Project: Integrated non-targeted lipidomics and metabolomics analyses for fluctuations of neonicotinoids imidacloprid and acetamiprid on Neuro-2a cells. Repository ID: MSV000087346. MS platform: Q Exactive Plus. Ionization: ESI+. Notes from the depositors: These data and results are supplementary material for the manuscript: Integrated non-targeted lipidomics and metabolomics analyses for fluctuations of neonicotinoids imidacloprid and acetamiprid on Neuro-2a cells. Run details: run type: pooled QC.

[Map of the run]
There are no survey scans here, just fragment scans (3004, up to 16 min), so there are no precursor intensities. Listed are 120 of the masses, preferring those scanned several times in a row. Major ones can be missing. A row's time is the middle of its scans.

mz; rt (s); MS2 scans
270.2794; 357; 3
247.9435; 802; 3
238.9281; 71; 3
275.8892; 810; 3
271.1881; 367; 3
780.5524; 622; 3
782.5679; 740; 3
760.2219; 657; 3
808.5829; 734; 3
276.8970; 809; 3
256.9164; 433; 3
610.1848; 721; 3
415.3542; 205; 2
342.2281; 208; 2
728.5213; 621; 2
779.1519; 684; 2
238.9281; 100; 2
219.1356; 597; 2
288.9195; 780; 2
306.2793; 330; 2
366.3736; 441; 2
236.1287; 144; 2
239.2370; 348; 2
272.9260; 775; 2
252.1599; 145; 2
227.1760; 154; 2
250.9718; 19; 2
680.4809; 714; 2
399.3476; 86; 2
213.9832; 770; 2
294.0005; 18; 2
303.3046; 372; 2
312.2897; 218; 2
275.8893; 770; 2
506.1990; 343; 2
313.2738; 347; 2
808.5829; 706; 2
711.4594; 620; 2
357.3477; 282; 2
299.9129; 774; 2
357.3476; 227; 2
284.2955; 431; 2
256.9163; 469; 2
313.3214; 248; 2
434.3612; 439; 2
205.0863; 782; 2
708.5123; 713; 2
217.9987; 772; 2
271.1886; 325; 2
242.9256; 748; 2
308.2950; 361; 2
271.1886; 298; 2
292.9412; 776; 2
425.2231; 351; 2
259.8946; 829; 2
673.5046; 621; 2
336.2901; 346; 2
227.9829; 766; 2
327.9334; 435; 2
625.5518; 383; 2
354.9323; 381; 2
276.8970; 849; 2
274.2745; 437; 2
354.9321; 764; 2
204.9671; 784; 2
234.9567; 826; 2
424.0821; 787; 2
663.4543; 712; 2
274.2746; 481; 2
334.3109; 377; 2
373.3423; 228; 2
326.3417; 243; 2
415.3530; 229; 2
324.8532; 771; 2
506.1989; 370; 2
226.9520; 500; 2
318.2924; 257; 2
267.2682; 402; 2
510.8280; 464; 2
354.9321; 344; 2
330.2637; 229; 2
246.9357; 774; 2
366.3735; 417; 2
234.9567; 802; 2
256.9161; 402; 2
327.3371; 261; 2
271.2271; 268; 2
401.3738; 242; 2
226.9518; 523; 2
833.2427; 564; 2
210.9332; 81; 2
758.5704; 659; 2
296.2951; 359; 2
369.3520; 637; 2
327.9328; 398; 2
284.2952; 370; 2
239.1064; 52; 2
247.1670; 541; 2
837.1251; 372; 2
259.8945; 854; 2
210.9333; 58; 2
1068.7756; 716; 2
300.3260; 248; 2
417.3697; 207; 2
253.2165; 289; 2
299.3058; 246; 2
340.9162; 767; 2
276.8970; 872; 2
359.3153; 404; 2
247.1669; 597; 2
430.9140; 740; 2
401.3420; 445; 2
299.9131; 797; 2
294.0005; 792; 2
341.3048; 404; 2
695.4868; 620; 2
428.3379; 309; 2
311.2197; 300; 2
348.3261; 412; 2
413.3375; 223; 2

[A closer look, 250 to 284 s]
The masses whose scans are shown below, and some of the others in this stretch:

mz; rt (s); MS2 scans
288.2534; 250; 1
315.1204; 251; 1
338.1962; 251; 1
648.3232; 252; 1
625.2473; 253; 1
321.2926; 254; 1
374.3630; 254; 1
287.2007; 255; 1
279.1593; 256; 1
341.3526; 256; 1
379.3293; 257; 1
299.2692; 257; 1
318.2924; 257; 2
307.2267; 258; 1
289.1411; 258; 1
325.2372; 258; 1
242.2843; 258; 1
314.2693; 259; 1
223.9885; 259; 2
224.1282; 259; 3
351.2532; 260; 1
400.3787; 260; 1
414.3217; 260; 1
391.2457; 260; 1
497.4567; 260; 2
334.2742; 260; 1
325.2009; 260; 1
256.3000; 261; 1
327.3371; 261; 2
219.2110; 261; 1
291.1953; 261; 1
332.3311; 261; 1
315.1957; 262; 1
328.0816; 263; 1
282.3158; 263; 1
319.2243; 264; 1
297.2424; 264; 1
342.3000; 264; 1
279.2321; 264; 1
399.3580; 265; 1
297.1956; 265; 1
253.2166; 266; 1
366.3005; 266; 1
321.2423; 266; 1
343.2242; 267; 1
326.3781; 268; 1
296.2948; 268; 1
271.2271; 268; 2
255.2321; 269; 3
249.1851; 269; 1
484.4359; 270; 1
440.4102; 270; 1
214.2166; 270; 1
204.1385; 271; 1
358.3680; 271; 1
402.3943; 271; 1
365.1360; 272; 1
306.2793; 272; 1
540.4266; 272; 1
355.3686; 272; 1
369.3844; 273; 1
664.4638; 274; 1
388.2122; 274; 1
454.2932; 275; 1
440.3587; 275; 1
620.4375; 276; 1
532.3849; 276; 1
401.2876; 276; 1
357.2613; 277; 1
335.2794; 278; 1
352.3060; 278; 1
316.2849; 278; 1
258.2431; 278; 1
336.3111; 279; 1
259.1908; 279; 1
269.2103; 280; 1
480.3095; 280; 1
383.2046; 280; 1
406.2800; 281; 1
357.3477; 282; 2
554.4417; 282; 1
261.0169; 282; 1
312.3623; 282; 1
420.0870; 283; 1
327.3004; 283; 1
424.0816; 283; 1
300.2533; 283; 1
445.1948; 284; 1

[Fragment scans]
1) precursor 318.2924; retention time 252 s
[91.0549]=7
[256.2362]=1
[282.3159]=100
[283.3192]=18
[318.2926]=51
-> Ion formula C19H41ClN+; adduct and structure open. Confidence 1.00. Likely class: Organonitrogen compounds.
Assigned peaks:
- 282.3159 = C19H40N+ loss of HCl
- 318.2926 = C19H41ClN+ precursor

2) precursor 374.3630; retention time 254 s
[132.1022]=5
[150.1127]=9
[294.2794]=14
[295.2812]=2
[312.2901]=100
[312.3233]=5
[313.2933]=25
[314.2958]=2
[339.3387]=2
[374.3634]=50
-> Ion formula C22H48NO3+; adduct and structure open. Confidence 0.92.
Assigned peaks:
- 132.1022 = C6H14NO2+
- 150.1127 = C6H16NO3+
- 294.2794 = C19H36NO+
- 312.2901 = C19H38NO2+
- 374.3634 = C22H48NO3+ precursor
Chance of each structure:
- hexadecyl-tris(2-hydroxyethyl)azanium, CCCCCCCCCCCCCCCC[N+](CCO)(CCO)CCO as [M]+ 0.27
- 2-[hexadecyl-[2-(2-hydroxyethoxy)ethyl]amino]ethanol, CCCCCCCCCCCCCCCCN(CCO)CCOCCO as [M+H]+ 0.04
- not listed 0.69

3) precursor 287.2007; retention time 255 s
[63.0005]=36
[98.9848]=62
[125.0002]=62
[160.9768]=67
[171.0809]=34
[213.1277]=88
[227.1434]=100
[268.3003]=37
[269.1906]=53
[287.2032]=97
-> Ion C19H27O2+, likely [M+H]+ of C19H26O2; structure open.

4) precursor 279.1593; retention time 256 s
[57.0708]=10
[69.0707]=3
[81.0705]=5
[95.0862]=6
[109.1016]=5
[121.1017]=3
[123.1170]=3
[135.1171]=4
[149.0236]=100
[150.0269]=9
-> Tentative: Dibutyl phthalate (C16H22O4, [M+H]+), CCCCOC(=O)c1ccccc1C(=O)OCCCC, or a close isomer. (Benzenoids > Benzene and substituted derivatives).
Assigned peaks:
- 69.0707 = C5H9+
- 81.0705 = C6H9+ loss of C10H14O4
- 95.0862 = C7H11+ loss of C9H12O4
- 109.1016 = C8H13+ loss of C8H10O4
- 121.1017 = C9H13+ loss of C7H10O4
- 123.1170 = C9H15+ loss of C7H8O4
- 135.1171 = C10H15+ loss of C6H8O4
- 149.0236 = C8H5O3+ loss of C8H18O

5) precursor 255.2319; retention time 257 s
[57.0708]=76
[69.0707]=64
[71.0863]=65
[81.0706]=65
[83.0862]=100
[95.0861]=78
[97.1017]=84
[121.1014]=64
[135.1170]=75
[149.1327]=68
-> Ion formula C16H31O2+; adduct and structure open. Confidence 1.00. Likely class: Fatty Acyls.
Assigned peaks:
- 57.0708 = C4H9+ loss of C12H22O2
- 69.0707 = C5H9+ loss of C11H22O2
- 71.0863 = C5H11+ loss of C11H20O2
- 81.0706 = C6H9+ loss of C10H22O2
- 83.0862 = C6H11+ loss of C10H20O2
- 95.0861 = C7H11+ loss of C9H20O2
- 97.1017 = C7H13+ loss of C9H18O2
- 121.1014 = C9H13+
- 135.1170 = C10H15+

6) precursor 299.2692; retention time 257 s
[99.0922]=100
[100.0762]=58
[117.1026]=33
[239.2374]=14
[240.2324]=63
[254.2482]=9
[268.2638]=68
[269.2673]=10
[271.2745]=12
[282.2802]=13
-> Ion C17H35N2O2+, likely [M+H]+ of C17H34N2O2; structure open. Confidence 0.90.
Assigned peaks:
- 99.0922 = C5H11N2+
- 100.0762 = C5H10NO+ loss of C12H25NO
- 117.1026 = C5H13N2O+ loss of C12H22O
- 239.2374 = C16H31O+ loss of CH4N2O
- 240.2324 = C15H30NO+ loss of C2H5NO
- 254.2482 = C16H32NO+ loss of CH3NO
- 271.2745 = C16H35N2O+ loss of CO
Chance of each structure for C17H34N2O2 [M+H]+:
- CCCCCCCCCCCC(=O)NCCCN(C)C=O (in silico) 0.08
- CCCCCCCCCCCC(=O)NCCCCNC=O (in silico) 0.03
- not listed 0.89

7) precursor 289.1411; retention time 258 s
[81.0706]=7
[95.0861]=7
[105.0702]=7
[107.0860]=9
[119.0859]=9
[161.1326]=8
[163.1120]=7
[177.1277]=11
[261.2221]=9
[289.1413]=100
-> Ion C15H22NaO4+, likely [M+Na]+ of C15H22O4; structure open. Confidence 0.93.
Assigned peaks:
- 81.0706 = C6H9+
- 95.0861 = C7H11+ loss of C8H11NaO4
- 105.0702 = C8H9+ loss of C7H13NaO4
- 107.0860 = C8H11+ loss of C7H11NaO4
- 119.0859 = C9H11+ loss of C6H11NaO4
- 161.1326 = C12H17+ loss of C3H5NaO4
- 163.1120 = C11H15O+ loss of C4H7NaO3
- 177.1277 = C12H17O+ loss of C3H5NaO3
- 289.1413 = C15H22NaO4+ precursor

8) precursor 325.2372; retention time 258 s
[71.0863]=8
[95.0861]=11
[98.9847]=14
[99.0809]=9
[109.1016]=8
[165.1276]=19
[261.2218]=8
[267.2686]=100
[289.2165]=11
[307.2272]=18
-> Ion formula C19H33O4+; adduct and structure open. Some main peaks are unassigned, so the spectrum may be mixed.

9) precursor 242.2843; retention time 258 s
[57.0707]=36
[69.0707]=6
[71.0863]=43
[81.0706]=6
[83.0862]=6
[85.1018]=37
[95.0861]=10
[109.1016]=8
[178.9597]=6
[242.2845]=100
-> Ion formula C16H36N+; adduct and structure open. Confidence 1.00. Likely class: Organonitrogen compounds.
Assigned peaks:
- 57.0707 = C4H9+ loss of C12H27N
- 69.0707 = C5H9+
- 71.0863 = C5H11+ loss of C11H25N
- 83.0862 = C6H11+
- 85.1018 = C6H13+ loss of C10H23N
- 242.2845 = C16H36N+ precursor

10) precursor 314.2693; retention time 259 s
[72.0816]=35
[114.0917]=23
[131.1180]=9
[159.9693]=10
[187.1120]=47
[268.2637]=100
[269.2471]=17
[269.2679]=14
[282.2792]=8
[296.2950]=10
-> Ion formula C18H36NO3+; adduct and structure open. Confidence 1.00.
Assigned peaks:
- 268.2637 = C17H34NO+ loss of CH2O2
- 269.2471 = C17H33O2+ loss of CH3NO

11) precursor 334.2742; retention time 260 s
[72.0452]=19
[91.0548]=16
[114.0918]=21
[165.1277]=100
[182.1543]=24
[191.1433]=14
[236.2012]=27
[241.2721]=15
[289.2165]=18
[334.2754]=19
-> Tentative composition C21H36NO2+. Confidence 0.63.
Assigned peaks:
- 72.0452 = C3H6NO+
- 91.0548 = C7H7+
- 114.0918 = C6H12NO+
- 165.1277 = C11H17O+ loss of C10H19NO
- 182.1543 = C11H20NO+ loss of C10H16O
- 191.1433 = C13H19O+ loss of C8H17NO
- 236.2012 = C15H26NO+ loss of C6H10O
- 289.2165 = C19H29O2+ loss of C2H7N
- 334.2754 = C21H36NO2+ precursor

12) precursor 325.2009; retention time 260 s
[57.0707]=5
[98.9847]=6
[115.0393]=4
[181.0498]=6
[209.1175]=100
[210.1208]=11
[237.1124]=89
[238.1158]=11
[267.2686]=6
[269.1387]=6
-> Ion C18H29O5+, likely [M+H]+ of C18H28O5; structure open. Confidence 0.81.
Assigned peaks:
- 57.0707 = C4H9+
- 181.0498 = C9H9O4+ loss of C9H20O
- 209.1175 = C12H17O3+ loss of C6H12O2
- 237.1124 = C13H17O4+ loss of C5H12O
- 269.1387 = C14H21O5+ loss of C4H8

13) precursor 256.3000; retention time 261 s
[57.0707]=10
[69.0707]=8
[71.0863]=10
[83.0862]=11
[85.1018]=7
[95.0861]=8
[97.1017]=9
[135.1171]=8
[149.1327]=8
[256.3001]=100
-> Tentative composition C17H38N+.

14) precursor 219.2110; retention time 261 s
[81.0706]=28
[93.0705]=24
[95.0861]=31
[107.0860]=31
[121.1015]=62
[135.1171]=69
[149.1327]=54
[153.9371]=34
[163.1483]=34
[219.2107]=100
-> Ion formula C16H27+; adduct and structure open. Confidence 1.00.
Assigned peaks:
- 81.0706 = C6H9+ loss of C10H18
- 93.0705 = C7H9+ loss of C9H18
- 95.0861 = C7H11+ loss of C9H16
- 107.0860 = C8H11+ loss of C8H16
- 121.1015 = C9H13+ loss of C7H14
- 135.1171 = C10H15+ loss of C6H12
- 149.1327 = C11H17+ loss of C5H10
- 163.1483 = C12H19+ loss of C4H8
- 219.2107 = C16H27+ precursor

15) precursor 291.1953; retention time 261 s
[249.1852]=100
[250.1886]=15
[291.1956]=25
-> Tentatively Octinoxate, CCCCC(CC)COC(=O)C=Cc1ccc(OC)cc1 (C18H26O3, [M+H]+). This scan alone may not settle the call. Confidence 0.59.
Assigned peaks:
- 249.1852 = C16H25O2+ loss of C2H2O
- 291.1956 = C18H27O3+ precursor
Chance of each structure for C18H26O3 [M+H]+:
- Octinoxate, CCCCC(CC)COC(=O)C=Cc1ccc(OC)cc1 0.59
- not listed 0.41

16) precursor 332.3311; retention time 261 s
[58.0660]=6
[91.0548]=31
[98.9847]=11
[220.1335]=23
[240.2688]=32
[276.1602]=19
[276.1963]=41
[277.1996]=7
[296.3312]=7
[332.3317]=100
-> Ion formula C23H42N+; adduct and structure open. This scan alone may not settle the call.

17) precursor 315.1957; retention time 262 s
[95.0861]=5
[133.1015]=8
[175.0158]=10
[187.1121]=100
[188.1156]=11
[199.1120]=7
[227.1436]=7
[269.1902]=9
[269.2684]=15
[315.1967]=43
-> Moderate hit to 1,4a-dimethyl-9-oxo-7-propan-2-yl-3,4,10,10a-tetrahydro-2H-phenanthrene-1-carboxylic acid, CC(C)c1ccc2c(c1)C(=O)CC1C(C)(C(=O)O)CCCC21C; C20H26O3 as [M+H]+. The formula is firmer than the structure. Class: Lipids and lipid-like molecules > Prenol lipids.
Assigned peaks:
- 187.1121 = C13H15O+ loss of C7H12O2
- 199.1120 = C14H15O+ loss of C6H12O2
- 227.1436 = C16H19O+ loss of C4H8O2
- 269.1902 = C19H25O+ loss of CH2O2
- 315.1967 = C20H27O3+ precursor

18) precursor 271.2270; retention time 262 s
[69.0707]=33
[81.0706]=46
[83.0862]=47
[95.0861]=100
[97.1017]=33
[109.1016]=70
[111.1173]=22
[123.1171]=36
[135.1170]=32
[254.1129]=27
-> Ion formula C16H31O3+; adduct and structure open. Confidence 0.99.
Assigned peaks:
- 69.0707 = C5H9+
- 81.0706 = C6H9+ loss of C10H22O3
- 83.0862 = C6H11+ loss of C10H20O3
- 95.0861 = C7H11+ loss of C9H20O3
- 97.1017 = C7H13+ loss of C9H18O3
- 109.1016 = C8H13+ loss of C8H18O3
- 111.1173 = C8H15+ loss of C8H16O3
- 123.1171 = C9H15+ loss of C7H16O3
- 135.1170 = C10H15+

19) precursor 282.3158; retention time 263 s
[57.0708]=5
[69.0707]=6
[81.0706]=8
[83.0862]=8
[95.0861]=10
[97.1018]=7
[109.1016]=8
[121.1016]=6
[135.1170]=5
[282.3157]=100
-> Tentative composition C19H40N+. Confidence 0.69.
Assigned peaks:
- 57.0708 = C4H9+
- 69.0707 = C5H9+
- 81.0706 = C6H9+
- 83.0862 = C6H11+ loss of C13H29N
- 95.0861 = C7H11+
- 97.1018 = C7H13+ loss of C12H27N
- 109.1016 = C8H13+
- 282.3157 = C19H40N+ precursor

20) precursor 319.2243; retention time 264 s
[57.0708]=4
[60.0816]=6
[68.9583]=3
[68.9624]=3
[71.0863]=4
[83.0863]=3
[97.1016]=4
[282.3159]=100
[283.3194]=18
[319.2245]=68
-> Ion formula C18H32NaO3+; adduct and structure open. Another ion of the same compound would help confirm this.

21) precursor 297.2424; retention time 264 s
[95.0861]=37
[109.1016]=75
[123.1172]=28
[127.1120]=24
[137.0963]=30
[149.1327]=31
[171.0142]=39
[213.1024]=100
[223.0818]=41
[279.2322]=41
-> Ion C18H33O3+, likely [M+H]+ of C18H32O3; structure open. Confidence 0.81.
Assigned peaks:
- 95.0861 = C7H11+
- 109.1016 = C8H13+ loss of C10H20O3
- 123.1172 = C9H15+ loss of C9H18O3
- 127.1120 = C8H15O+ loss of C10H18O2
- 137.0963 = C9H13O+ loss of C9H20O2
- 149.1327 = C11H17+ loss of C7H16O3
- 279.2322 = C18H31O2+ loss of H2O

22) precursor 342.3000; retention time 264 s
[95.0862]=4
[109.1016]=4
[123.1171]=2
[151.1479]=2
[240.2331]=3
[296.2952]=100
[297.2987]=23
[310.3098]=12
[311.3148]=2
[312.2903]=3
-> Ion C20H40NO3+, likely [M+H]+ of C20H39NO3; structure open. Confidence 0.72.
Assigned peaks:
- 296.2952 = C19H38NO+ loss of CH2O2

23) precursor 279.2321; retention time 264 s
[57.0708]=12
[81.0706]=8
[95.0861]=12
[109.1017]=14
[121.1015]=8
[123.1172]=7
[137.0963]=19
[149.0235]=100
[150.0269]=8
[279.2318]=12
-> Elutes with scan 21, and the two masses fit one molecule, C18H32O3, as [M+H]+ there and [M+H-H2O]+ here. So this ion is probably C18H31O2+.

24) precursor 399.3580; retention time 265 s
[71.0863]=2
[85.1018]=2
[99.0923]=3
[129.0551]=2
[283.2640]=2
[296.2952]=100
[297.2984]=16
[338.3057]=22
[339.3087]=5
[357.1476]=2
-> Ion C23H47N2O3+, likely [M+H]+ of C23H46N2O3; structure open. Confidence 0.83.
Assigned peaks:
- 296.2952 = C19H38NO+ loss of C4H9NO2
- 338.3057 = C21H40NO2+ loss of C2H7NO
Chance of each structure for C23H46N2O3 [M+H]+:
- pendecamaine, CCCCCCCCCCCCCCCC(=O)NCCC[N+](C)(C)CC(=O)[O-] 0.40
- not listed 0.60

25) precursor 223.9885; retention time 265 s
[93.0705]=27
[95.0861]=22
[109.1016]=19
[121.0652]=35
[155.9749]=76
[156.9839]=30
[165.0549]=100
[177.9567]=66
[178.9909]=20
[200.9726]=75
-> Unknown.

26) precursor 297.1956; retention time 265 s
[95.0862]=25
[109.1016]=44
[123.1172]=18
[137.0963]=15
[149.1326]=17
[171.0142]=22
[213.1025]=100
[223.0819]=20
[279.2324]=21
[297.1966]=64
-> Tentative composition C19H25N2O+. The call may need more than this one scan. Confidence 0.65.
Assigned peaks:
- 95.0862 = C7H11+
- 109.1016 = C8H13+ loss of C11H12N2O
- 123.1172 = C9H15+ loss of C10H10N2O
- 137.0963 = C9H13O+ loss of C10H12N2
- 149.1326 = C11H17+ loss of C8H8N2O
- 213.1025 = C13H13N2O+ loss of C6H12
- 297.1966 = C19H25N2O+ precursor

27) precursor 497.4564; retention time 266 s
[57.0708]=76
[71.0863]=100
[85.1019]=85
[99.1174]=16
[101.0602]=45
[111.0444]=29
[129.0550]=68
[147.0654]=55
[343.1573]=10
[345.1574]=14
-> Ion formula C31H61O4+; adduct and structure open. Confidence 0.96. Likely class: Fatty Acyls. This scan alone may not settle the call.
Assigned peaks:
- 57.0708 = C4H9+
- 71.0863 = C5H11+
- 85.1019 = C6H13+
- 99.1174 = C7H15+
- 101.0602 = C5H9O2+
- 111.0444 = C6H7O2+
- 129.0550 = C6H9O3+
- 147.0654 = C6H11O4+

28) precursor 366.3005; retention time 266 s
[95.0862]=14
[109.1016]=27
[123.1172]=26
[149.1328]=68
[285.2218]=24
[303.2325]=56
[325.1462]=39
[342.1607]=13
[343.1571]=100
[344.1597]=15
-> Ion C22H40NO3+, likely [M+NH4]+ of C22H36O3; structure open. Confidence 0.96. Likely class: Prenol lipids.
Assigned peaks:
- 95.0862 = C7H11+
- 109.1016 = C8H13+
- 123.1172 = C9H15+
- 149.1328 = C11H17+
- 285.2218 = C20H29O+
- 303.2325 = C20H31O2+

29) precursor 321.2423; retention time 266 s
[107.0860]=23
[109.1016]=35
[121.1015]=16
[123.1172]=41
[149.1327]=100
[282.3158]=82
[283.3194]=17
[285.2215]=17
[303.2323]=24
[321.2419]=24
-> Ion C20H33O3+, likely [M+H]+ of C20H32O3; structure open. Confidence 0.94.
Assigned peaks:
- 107.0860 = C8H11+
- 109.1016 = C8H13+
- 121.1015 = C9H13+
- 123.1172 = C9H15+ loss of C11H18O3
- 149.1327 = C11H17+ loss of C9H16O3
- 285.2215 = C20H29O+ loss of 2 H2O
- 303.2323 = C20H31O2+ loss of H2O
- 321.2419 = C20H33O3+ precursor

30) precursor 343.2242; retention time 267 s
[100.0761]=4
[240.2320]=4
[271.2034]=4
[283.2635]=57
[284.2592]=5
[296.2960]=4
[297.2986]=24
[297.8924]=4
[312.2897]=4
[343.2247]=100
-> Appears at about the same time as scan 29, and the two masses fit one molecule, C20H32O3, as [M+H]+ there and [M+Na]+ here. That would make the ion C20H32NaO3+.

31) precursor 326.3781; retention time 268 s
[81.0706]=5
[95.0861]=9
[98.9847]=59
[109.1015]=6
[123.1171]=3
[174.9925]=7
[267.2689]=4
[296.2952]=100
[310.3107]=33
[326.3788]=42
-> Tentative composition C22H48N+. The call may need more than this one scan. Some main peaks are unassigned, so the spectrum may be mixed.

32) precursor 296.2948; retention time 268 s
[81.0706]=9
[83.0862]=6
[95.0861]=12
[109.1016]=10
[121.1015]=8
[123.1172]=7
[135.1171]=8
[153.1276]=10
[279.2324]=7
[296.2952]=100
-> Ion formula C19H38NO+; adduct and structure open. Possibly formed in the source. Confidence 0.96.
Assigned peaks:
- 81.0706 = C6H9+
- 83.0862 = C6H11+
- 95.0861 = C7H11+
- 109.1016 = C8H13+ loss of C11H25NO
- 121.1015 = C9H13+
- 123.1172 = C9H15+ loss of C10H23NO
- 135.1171 = C10H15+
- 153.1276 = C10H17O+ loss of C9H21N
- 296.2952 = C19H38NO+ precursor

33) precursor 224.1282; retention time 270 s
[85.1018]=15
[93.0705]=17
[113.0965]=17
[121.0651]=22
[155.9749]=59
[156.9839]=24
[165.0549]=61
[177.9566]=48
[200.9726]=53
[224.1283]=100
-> Tentative composition C12H18NO3+.

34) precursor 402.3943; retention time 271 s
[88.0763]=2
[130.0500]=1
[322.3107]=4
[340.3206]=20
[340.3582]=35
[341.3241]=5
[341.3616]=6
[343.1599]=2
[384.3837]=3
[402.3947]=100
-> Tentative composition C24H52NO3+. Confidence 0.60.
Assigned peaks:
- 88.0763 = C4H10NO+
- 322.3107 = C21H40NO+
- 340.3206 = C21H42NO2+
- 340.3582 = C22H46NO+ loss of C2H6O2
- 384.3837 = C24H50NO2+ loss of H2O
- 402.3947 = C24H52NO3+ precursor
Chance of each structure for C24H51NO3 [M+H]+:
- 2-[2-(2-hydroxyethoxy)ethyl-octadecylamino]ethanol, CCCCCCCCCCCCCCCCCCN(CCO)CCOCCO 0.15
- not listed 0.85

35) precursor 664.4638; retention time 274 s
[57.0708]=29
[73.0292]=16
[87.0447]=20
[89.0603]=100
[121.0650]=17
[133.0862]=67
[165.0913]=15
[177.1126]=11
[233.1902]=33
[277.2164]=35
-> Ion formula C34H66NO11+; adduct and structure open. Confidence 1.00.
Assigned peaks:
- 57.0708 = C4H9+
- 73.0292 = C3H5O2+
- 87.0447 = C4H7O2+
- 89.0603 = C4H9O2+
- 121.0650 = C8H9O+
- 133.0862 = C6H13O3+
- 165.0913 = C10H13O2+
- 177.1126 = C8H17O4+
- 233.1902 = C16H25O+
- 277.2164 = C18H29O2+

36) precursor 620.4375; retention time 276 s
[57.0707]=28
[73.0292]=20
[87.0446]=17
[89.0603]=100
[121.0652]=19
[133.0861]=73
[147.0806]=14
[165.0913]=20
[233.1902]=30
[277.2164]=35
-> Ion formula C32H62NO10+; adduct and structure open. Confidence 1.00.
Assigned peaks:
- 57.0707 = C4H9+
- 73.0292 = C3H5O2+
- 87.0446 = C4H7O2+
- 89.0603 = C4H9O2+
- 121.0652 = C8H9O+
- 133.0861 = C6H13O3+
- 147.0806 = C10H11O+
- 165.0913 = C10H13O2+
- 233.1902 = C16H25O+
- 277.2164 = C18H29O2+

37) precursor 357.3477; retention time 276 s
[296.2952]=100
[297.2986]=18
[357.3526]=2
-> Ion C21H45N2O2+, likely [M+H]+ of C21H44N2O2; structure open. Confidence 0.97.
Assigned peaks:
- 296.2952 = C19H38NO+ loss of C2H7NO
- 357.3526 = C21H45N2O2+ precursor
Chance of each structure for C21H44N2O2 [M+H]+:
- 3-(hexadecanoylamino)-N,N-dimethylpropan-1-amine oxide, CCCCCCCCCCCCCCCC(=O)NCCC[N+](C)(C)[O-] 0.49
- N-[3-(2-hydroxyethylamino)propyl]hexadecanamide, CCCCCCCCCCCCCCCC(=O)NCCCNCCO 0.04
- N-[2-(2-hydroxyethylamino)ethyl]heptadecanamide, CCCCCCCCCCCCCCCCC(=O)NCCNCCO 0.03
- not listed 0.44

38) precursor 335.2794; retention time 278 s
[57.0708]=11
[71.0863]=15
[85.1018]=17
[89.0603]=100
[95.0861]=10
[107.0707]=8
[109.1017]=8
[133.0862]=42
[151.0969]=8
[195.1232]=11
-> [M+H]+ of C18H38O5; a weak lead is 2-[2-[2-(2-decoxyethoxy)ethoxy]ethoxy]ethanol, CCCCCCCCCCOCCOCCOCCOCCO or something close to it. Confidence 0.67. Likely class: Organooxygen compounds.
Assigned peaks:
- 57.0708 = C4H9+
- 71.0863 = C5H11+
- 85.1018 = C6H13+
- 95.0861 = C7H11+
- 107.0707 = C4H11O3+
- 109.1017 = C8H13+
- 151.0969 = C6H15O4+ loss of C12H24O
- 195.1232 = C8H19O5+ loss of C10H20

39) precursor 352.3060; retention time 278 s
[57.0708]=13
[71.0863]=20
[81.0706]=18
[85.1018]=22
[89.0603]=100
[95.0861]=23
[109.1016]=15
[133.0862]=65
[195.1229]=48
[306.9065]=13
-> Appears at about the same time as scan 38, and together they fit one molecule, C18H38O5, as [M+H]+ there and [M+NH4]+ here. [M+NH4]+ of C18H38O5; a weak lead is 2-[2-[2-(2-decoxyethoxy)ethoxy]ethoxy]ethanol, CCCCCCCCCCOCCOCCOCCOCCO or something close to it. Confidence 0.59. Likely class: Organooxygen compounds.
Assigned peaks:
- 57.0708 = C4H9+
- 71.0863 = C5H11+
- 81.0706 = C6H9+
- 85.1018 = C6H13+
- 95.0861 = C7H11+
- 109.1016 = C8H13+
- 195.1229 = C8H19O5+ loss of C10H23N

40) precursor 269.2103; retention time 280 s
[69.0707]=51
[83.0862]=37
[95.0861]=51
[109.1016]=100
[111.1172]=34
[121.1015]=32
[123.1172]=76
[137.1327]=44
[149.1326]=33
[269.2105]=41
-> Ion formula C16H29O3+; adduct and structure open. Confidence 0.99.
Assigned peaks:
- 69.0707 = C5H9+
- 83.0862 = C6H11+ loss of C10H18O3
- 95.0861 = C7H11+ loss of C9H18O3
- 109.1016 = C8H13+ loss of C8H16O3
- 111.1172 = C8H15+ loss of C8H14O3
- 121.1015 = C9H13+ loss of C7H16O3
- 123.1172 = C9H15+ loss of C7H14O3
- 137.1327 = C10H17+ loss of C6H12O3
- 149.1326 = C11H17+ loss of C5H12O3
- 269.2105 = C16H29O3+ precursor

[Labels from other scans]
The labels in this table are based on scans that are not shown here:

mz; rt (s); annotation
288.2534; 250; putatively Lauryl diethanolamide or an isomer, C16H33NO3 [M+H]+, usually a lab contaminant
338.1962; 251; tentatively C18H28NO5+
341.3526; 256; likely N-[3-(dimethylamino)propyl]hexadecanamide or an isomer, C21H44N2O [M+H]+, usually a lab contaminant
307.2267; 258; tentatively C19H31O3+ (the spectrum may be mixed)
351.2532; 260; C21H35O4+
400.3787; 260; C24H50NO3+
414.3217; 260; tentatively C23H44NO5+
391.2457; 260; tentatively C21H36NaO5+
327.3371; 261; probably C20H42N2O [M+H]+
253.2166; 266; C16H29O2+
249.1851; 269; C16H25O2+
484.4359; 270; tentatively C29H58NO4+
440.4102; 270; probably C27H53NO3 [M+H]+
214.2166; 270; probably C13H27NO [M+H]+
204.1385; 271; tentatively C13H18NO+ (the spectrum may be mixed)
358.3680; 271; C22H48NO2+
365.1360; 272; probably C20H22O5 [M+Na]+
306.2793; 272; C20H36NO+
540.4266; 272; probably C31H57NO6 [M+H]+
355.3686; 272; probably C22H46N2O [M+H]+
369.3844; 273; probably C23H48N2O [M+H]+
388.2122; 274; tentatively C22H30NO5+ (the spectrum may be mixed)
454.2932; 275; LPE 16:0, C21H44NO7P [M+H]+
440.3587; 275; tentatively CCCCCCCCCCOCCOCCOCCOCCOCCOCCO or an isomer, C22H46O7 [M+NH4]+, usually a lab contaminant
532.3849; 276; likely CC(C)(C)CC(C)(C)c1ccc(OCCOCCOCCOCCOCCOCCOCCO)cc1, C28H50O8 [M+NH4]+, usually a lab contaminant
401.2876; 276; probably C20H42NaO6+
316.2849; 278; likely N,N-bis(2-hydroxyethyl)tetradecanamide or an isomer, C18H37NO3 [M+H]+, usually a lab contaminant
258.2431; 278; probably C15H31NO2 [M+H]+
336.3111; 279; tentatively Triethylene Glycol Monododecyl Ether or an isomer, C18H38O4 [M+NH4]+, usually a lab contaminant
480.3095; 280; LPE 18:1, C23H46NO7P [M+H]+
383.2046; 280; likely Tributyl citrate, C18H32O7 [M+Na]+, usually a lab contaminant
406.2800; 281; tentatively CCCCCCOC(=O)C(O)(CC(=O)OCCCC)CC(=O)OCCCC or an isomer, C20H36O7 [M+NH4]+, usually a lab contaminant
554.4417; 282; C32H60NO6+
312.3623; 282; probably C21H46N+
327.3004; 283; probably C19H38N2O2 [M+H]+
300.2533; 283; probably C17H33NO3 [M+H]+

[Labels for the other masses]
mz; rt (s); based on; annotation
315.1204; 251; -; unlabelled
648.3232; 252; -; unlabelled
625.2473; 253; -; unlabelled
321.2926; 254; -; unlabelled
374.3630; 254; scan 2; C22H48NO3+
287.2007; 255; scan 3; probably C19H26O2 [M+H]+
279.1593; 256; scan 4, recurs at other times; tentatively Dibutyl phthalate or an isomer, C16H22O4 [M+H]+, usually a lab contaminant (perhaps background, or a peak's tail)
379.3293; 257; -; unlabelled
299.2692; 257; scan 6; probably C17H34N2O2 [M+H]+
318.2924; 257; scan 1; C19H41ClN+
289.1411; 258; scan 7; probably C15H22O4 [M+Na]+
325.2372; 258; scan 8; probably C19H33O4+ (the spectrum may be mixed)
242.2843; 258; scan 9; C16H36N+
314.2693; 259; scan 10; C18H36NO3+
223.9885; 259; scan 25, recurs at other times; unlabelled (perhaps background, or a peak's tail)
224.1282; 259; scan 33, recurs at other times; tentatively C12H18NO3+ (perhaps background, or a peak's tail)
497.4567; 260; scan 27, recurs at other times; probably C31H61O4+ (perhaps background, or a peak's tail)
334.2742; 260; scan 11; tentatively C21H36NO2+
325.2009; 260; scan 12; probably C18H28O5 [M+H]+
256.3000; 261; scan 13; tentatively C17H38N+
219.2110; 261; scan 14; C16H27+
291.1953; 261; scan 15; tentatively Octinoxate, C18H26O3 [M+H]+, usually a lab contaminant
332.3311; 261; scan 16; probably C23H42N+
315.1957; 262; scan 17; tentatively 1,4a-dimethyl-9-oxo-7-propan-2-yl-3,4,10,10a-tetrahydro-2H-phenanthrene-1-carboxylic acid or an isomer, C20H26O3 [M+H]+
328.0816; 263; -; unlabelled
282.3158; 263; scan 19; tentatively C19H40N+
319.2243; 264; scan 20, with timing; probably [M+Na]+ of the molecule that gives 297.2424 (C18H32O3)
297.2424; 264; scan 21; probably C18H32O3 [M+H]+
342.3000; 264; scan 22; probably C20H39NO3 [M+H]+
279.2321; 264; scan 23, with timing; probably [M+H-H2O]+ of the molecule that gives 297.2424 (C18H32O3)
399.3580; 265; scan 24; probably C23H46N2O3 [M+H]+
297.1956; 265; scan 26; tentatively C19H25N2O+
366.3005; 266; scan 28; probably C22H36O3 [M+NH4]+
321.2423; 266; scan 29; probably C20H32O3 [M+H]+
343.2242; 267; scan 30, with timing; probably [M+Na]+ of the molecule that gives 321.2423 (C20H32O3)
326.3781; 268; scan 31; tentatively C22H48N+ (the spectrum may be mixed)
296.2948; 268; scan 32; probably C19H38NO+
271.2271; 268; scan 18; C16H31O3+
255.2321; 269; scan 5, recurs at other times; C16H31O2+ (perhaps background, or a peak's tail)
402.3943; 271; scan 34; tentatively C24H52NO3+
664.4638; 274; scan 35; C34H66NO11+
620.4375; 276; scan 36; C32H62NO10+
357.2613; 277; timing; probably [M+Na]+ of the molecule that gives 335.2794 (C18H38O5), usually a lab contaminant
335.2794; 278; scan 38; tentatively 2-[2-[2-(2-decoxyethoxy)ethoxy]ethoxy]ethanol or an isomer, C18H38O5 [M+H]+, usually a lab contaminant
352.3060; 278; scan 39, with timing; probably [M+NH4]+ of the molecule that gives 335.2794 (C18H38O5), usually a lab contaminant
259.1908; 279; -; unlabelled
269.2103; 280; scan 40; C16H29O3+
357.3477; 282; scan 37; probably C21H44N2O2 [M+H]+
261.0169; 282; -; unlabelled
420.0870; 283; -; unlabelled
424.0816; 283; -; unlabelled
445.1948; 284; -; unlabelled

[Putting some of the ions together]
- At 264 s, 3 masses probably come from one molecule, C18H32O3: 297.2424 [M+H]+, 319.2243 [M+Na]+ and 279.2321 [M+H-H2O]+.
- At 266 s, 2 masses probably come from one molecule, C20H32O3: 321.2423 [M+H]+ and 343.2242 [M+Na]+.
- At 278 s, 3 masses probably come from one molecule, tentatively 2-[2-[2-(2-decoxyethoxy)ethoxy]ethoxy]ethanol or an isomer (C18H38O5), usually a lab contaminant: 335.2794 [M+H]+, 357.2613 [M+Na]+ and 352.3060 [M+NH4]+.